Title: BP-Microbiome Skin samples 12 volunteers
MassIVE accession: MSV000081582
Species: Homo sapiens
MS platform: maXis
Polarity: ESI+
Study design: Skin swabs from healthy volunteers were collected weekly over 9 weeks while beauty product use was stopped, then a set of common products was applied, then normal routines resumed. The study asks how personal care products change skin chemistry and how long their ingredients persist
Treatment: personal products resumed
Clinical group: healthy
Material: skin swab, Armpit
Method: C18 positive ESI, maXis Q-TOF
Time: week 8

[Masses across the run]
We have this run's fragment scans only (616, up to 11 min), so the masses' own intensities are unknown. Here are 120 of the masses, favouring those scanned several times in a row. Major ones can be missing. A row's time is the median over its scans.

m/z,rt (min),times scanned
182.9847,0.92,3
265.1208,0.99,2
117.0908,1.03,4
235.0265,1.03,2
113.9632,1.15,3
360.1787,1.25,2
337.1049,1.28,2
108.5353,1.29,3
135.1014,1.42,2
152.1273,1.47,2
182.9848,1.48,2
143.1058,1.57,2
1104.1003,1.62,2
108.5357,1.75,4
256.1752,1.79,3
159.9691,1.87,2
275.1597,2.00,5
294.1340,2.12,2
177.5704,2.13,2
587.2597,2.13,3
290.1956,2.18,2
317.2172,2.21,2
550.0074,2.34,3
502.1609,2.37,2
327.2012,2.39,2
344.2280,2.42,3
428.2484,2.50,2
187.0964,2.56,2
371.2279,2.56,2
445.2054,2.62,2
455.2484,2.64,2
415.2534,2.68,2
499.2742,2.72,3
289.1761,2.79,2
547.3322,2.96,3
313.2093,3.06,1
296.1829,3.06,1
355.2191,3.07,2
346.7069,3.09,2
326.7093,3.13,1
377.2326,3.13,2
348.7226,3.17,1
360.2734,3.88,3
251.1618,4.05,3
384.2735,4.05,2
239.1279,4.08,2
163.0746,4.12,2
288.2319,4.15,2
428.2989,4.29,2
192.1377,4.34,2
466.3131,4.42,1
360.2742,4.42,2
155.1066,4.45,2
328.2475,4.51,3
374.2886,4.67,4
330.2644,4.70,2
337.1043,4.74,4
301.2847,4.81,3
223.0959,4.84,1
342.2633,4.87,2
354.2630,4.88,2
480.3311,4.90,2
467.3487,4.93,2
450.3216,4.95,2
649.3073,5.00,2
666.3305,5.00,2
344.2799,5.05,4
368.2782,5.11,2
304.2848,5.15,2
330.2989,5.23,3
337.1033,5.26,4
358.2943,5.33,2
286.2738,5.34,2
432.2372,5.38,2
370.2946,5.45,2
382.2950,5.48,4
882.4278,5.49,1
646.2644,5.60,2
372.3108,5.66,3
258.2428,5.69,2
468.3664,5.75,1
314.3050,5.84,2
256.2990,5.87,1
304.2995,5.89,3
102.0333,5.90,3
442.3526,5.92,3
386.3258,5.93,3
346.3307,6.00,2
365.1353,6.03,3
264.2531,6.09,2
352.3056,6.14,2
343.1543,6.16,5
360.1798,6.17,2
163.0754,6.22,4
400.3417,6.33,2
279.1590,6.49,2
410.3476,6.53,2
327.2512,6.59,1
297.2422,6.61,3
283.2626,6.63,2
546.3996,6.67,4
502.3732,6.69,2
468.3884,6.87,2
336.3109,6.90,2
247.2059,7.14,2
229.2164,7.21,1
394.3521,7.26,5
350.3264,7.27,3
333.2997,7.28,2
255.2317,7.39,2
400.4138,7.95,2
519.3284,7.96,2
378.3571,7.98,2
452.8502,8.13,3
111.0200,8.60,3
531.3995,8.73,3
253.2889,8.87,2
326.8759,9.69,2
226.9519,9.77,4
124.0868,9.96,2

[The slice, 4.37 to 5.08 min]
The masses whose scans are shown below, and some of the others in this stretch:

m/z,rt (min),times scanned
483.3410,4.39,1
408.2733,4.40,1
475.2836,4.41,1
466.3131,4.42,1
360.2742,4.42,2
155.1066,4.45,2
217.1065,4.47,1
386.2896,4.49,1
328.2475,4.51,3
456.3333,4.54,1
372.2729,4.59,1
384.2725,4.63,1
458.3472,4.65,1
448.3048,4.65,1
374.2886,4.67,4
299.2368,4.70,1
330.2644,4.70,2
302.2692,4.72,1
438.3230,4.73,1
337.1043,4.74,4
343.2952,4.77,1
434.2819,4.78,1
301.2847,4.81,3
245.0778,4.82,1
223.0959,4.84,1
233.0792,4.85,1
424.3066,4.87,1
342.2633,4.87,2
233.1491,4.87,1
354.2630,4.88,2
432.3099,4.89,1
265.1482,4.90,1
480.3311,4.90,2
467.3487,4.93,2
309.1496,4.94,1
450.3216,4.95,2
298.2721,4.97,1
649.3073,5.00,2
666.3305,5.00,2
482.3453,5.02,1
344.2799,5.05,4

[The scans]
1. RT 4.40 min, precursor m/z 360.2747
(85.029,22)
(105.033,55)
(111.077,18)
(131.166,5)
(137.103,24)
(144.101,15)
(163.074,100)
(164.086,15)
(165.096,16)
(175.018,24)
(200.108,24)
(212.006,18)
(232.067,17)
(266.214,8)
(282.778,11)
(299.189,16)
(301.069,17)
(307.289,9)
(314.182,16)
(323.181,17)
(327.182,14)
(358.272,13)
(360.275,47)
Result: Best ion formula, uncertain: C19H38NO5+. A better scan would help confirm this.

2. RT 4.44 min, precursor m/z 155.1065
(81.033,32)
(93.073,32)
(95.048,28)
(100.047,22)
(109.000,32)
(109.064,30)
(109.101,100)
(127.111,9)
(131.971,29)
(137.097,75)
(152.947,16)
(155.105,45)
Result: C9H15O2+; most likely C9H14O2 as [M+H]+. No structure assigned.
Possible structures for C9H14O2 [M+H]+ (probability): 2,2-Dimethyl-1-oxaspiro[2.5]octan-4-one, CC1(C)OC12CCCCC2=O, p=10% | 4-methyl-4-prop-2-enyloxan-2-one, C=CCC1(C)CCOC(=O)C1, p=3% | other, p=87%

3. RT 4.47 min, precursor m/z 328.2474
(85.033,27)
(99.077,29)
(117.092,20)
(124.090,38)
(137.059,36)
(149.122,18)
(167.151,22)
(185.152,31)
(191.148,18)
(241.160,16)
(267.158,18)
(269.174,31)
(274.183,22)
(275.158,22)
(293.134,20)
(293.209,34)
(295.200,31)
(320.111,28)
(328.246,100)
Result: Best ion formula, uncertain: C18H34NO4+. A better scan would help confirm this.

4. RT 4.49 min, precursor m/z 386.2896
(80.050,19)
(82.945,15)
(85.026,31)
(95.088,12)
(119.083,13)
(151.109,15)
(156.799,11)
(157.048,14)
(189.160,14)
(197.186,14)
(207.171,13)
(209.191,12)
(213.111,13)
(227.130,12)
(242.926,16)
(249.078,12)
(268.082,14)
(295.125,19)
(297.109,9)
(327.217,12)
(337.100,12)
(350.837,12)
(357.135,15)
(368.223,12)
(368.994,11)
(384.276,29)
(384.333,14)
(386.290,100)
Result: Fragments: 157.048 C7H9O4+, 80.050 C5H6N+. Best ion formula, uncertain: C21H40NO5+. Much of the strong signal is not assigned to this ion.

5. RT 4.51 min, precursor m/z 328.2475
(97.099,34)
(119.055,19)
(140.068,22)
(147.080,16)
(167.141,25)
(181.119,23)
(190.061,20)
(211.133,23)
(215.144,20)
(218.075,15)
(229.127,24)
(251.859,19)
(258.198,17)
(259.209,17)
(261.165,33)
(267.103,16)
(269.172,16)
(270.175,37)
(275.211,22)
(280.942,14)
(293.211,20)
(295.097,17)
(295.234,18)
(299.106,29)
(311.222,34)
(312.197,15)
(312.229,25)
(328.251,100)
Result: Best ion formula, uncertain: C18H34NO4+. A better scan would help confirm this. Much of the strong signal is not assigned to this ion.

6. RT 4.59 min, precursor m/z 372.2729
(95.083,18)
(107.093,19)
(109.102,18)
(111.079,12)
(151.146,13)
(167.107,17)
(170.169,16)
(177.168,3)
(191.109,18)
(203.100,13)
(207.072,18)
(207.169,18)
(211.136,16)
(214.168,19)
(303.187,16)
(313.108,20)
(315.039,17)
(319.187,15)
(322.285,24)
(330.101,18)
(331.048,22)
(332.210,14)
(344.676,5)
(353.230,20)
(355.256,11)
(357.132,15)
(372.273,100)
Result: Best ion formula, uncertain: C20H38NO5+. This spectrum alone may not be enough to confirm it. Much of the strong signal is not assigned to this ion.

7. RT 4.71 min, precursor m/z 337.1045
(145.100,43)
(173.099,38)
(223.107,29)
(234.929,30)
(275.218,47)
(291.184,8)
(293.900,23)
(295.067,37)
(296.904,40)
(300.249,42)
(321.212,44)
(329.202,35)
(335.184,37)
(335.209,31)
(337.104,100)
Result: Best ion formula, uncertain: C18H18NaO5+. Another ion of the same compound would help confirm this. Much of the strong signal is not assigned to this ion.

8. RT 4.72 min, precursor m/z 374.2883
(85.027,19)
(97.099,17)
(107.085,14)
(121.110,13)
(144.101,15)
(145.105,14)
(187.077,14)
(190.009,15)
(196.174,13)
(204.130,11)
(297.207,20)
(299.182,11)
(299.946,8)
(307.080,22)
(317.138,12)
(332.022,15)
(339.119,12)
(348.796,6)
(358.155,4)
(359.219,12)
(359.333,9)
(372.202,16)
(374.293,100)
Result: Level 3: CAR 13:0;O | C20H39NO5 | [M+H]+. The places of the oxygens and of any double bond are not determined.

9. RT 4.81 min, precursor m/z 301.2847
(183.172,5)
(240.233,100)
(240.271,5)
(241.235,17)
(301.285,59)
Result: C17H37N2O2+; most likely C17H36N2O2 as [M+H]+. No structure assigned. A better scan would help confirm this.
Possible structures (probability): lauramidopropyl dimethylamine oxide, CCCCCCCCCCCC(=O)NCCC[N+](C)(C)[O-] as [M+H]+, p=24% | N-[3-(1-hydroxyethylamino)propyl]dodecanamide, CCCCCCCCCCCC(=O)NCCCNC(C)O as [M+H]+, p=7% | N-[3-(2-hydroxyethylamino)propyl]dodecanamide, CCCCCCCCCCCC(=O)NCCCNCCO as [M+H]+, p=5% | N-[3-(2-aminoethoxy)propyl]dodecanamide, CCCCCCCCCCCC(=O)NCCCOCCN as [M+H]+, p=5% | 3-(dodecanoylamino)propyl-hydroxy-dimethylazanium, CCCCCCCCCCCC(=O)NCCC[N+](C)(C)O as [M]+, p=4% | other, p=55%

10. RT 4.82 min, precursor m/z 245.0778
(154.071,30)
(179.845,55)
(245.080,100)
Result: Composition C12H14NaO4+; not identified further. Another ion of the same compound would help confirm this.

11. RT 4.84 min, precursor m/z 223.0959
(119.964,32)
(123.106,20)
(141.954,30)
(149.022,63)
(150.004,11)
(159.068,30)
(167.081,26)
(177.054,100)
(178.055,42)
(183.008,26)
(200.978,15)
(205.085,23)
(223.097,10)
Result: C12H15O4+; most likely C12H14O4 as [M+H]+. No structure assigned.

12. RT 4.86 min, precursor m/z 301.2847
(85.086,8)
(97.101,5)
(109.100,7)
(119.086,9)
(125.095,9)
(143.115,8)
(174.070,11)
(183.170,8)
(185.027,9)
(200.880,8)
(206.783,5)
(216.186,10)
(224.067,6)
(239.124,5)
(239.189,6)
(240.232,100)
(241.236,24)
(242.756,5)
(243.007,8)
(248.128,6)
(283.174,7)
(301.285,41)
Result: C17H37N2O2+; most likely C17H36N2O2 as [M+H]+. No structure assigned.

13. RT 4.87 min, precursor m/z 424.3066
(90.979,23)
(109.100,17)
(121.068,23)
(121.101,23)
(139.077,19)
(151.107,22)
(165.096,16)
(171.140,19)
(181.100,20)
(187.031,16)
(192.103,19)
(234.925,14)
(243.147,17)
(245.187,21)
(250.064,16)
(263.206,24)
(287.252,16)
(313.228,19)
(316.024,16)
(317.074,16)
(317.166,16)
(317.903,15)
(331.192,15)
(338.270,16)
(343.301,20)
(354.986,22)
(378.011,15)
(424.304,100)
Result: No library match. No confident formula. By mass alone: 151.107 C5H15N2O3+.

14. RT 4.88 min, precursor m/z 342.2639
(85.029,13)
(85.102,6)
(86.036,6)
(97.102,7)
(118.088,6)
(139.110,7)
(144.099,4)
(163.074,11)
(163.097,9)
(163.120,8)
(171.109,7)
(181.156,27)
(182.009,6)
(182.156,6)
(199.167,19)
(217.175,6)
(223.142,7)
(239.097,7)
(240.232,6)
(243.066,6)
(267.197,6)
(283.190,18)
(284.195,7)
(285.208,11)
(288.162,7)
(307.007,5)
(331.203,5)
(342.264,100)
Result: Best ion formula, uncertain: C19H36NO4+.

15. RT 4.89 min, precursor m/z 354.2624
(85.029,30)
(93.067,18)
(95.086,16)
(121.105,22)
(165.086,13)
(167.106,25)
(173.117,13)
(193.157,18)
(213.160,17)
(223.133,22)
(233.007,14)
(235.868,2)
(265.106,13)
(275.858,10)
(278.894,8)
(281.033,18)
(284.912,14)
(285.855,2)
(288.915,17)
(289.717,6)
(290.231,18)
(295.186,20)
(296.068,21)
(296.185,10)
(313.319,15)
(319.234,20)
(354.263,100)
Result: Best ion formula, uncertain: C20H36NO4+.

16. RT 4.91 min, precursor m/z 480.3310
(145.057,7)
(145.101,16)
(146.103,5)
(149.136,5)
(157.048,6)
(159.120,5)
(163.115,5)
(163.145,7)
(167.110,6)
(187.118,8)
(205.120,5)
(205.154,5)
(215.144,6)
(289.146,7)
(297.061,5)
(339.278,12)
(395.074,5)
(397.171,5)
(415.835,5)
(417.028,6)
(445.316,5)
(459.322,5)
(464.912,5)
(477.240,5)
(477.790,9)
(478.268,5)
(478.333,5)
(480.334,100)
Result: Assigned product ions: 215.144 C15H19O+, 157.048 C7H9O4+, 145.101 C11H13+. Best ion formula, uncertain: C27H46NO6+.

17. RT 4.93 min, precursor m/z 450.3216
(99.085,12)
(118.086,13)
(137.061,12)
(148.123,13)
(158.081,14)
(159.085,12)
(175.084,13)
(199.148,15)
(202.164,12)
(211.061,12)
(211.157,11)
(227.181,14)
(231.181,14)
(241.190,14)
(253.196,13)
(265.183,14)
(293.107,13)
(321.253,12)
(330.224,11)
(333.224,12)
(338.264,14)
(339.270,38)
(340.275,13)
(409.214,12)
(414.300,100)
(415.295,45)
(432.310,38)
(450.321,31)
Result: Fragment formulas: 414.300 C26H40NO3+, 339.270 C24H35O+. Glycoursodeoxycholic acid, CC(CCC(=O)NCC(=O)O)C1CCC2C3C(O)CC4CC(O)CCC4(C)C3CCC12C or a close isomer (C26H43NO5, [M+H]+). Class: Steroids and steroid derivatives.

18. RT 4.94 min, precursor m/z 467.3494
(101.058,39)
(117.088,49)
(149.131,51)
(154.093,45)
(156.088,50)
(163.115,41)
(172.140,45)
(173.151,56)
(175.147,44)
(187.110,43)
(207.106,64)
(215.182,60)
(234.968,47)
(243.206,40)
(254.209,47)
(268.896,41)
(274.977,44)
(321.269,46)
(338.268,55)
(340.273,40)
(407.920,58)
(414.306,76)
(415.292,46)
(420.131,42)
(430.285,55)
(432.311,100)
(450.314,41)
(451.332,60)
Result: Appears at about the same time as scan 17, and the two masses fit one molecule, C26H43NO5, as [M+H]+ there and [M+NH4]+ here. The ion is then C26H47N2O5+.

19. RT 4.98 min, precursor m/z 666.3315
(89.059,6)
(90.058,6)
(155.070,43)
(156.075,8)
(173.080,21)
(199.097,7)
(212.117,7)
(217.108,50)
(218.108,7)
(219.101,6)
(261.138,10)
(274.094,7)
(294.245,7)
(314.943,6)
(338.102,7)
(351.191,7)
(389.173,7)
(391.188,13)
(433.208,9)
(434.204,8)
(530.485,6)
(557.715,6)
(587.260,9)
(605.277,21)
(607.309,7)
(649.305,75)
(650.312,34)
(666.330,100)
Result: C30H52NO15+; most likely C30H48O15 as [M+NH4]+. No structure assigned. Class: Carboxylic acids and derivatives. A better scan would help confirm this.
Possible structures for C30H48O15 [M+NH4]+ (probability): O=C1CCCCC(=O)OCCOCCOC(=O)CCCCC(=O)OCCOCCOC(=O)CCCCC(=O)OCCOCCO1 (in silico), p=17% | other, p=83%

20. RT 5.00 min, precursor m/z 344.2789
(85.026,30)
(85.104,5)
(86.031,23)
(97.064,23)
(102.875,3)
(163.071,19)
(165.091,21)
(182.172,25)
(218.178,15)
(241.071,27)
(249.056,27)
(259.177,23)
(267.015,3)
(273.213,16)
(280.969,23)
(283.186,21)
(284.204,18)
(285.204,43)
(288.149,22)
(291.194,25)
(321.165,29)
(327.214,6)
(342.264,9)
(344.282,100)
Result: Best ion formula, uncertain: C19H38NO4+. Much of the strong signal is not assigned to this ion.

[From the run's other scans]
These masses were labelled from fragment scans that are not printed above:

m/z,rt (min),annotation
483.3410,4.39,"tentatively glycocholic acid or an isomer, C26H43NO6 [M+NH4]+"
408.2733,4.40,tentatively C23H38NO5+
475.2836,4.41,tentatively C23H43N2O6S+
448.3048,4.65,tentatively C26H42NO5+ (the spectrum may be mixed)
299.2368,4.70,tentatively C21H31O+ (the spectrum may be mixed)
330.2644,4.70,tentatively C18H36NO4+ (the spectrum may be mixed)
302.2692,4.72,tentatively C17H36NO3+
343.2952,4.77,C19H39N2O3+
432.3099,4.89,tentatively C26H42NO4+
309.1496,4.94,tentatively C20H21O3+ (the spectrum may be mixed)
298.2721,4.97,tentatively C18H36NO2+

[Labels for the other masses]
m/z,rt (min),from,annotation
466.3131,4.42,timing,probably [M+H]+ of the molecule that gives 483.3410 (tentatively glycocholic acid or an isomer)
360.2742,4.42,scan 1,tentatively C19H38NO5+
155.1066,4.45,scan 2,probably C9H14O2 [M+H]+
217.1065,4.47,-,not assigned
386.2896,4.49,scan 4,tentatively C21H40NO5+ (the spectrum may be mixed)
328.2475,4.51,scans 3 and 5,tentatively C18H34NO4+
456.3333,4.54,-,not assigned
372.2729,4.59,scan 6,tentatively C20H38NO5+ (the spectrum may be mixed)
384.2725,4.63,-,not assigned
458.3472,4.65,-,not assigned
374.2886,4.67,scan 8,"CAR 13:0;O, C20H39NO5 [M+H]+"
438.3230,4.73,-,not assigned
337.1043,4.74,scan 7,tentatively C18H18NaO5+ (the spectrum may be mixed)
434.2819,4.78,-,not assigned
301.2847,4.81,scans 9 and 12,probably C17H36N2O2 [M+H]+
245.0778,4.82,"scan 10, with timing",probably [M+Na]+ of the molecule that gives 223.0959 (C12H14O4)
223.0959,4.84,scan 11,probably C12H14O4 [M+H]+
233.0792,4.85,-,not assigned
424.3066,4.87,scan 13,not assigned
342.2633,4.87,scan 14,tentatively C19H36NO4+
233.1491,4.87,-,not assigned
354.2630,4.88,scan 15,tentatively C20H36NO4+
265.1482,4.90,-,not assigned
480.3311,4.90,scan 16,tentatively C27H46NO6+
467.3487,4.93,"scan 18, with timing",probably [M+NH4]+ of the molecule that gives 450.3216 (Glycoursodeoxycholic acid or an isomer)
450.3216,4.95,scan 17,"Glycoursodeoxycholic acid or an isomer, C26H43NO5 [M+H]+"
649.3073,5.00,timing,probably [M+H]+ of the molecule that gives 666.3305 (C30H48O15)
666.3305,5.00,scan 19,probably C30H48O15 [M+NH4]+
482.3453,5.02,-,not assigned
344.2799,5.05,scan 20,tentatively C19H38NO4+ (the spectrum may be mixed)

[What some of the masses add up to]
- At 4.39 min, 2 masses probably come from one molecule, tentatively glycocholic acid or an isomer (C26H43NO6): 483.3410 [M+NH4]+ and 466.3131 [M+H]+.
- At 4.84 min, 2 masses probably come from one molecule, C12H14O4: 223.0959 [M+H]+ and 245.0778 [M+Na]+.
- At 4.95 min, 2 masses probably come from one molecule, Glycoursodeoxycholic acid or an isomer (C26H43NO5): 450.3216 [M+H]+ and 467.3487 [M+NH4]+.
- At 5.00 min, 2 masses probably come from one molecule, C30H48O15: 666.3305 [M+NH4]+ and 649.3073 [M+H]+.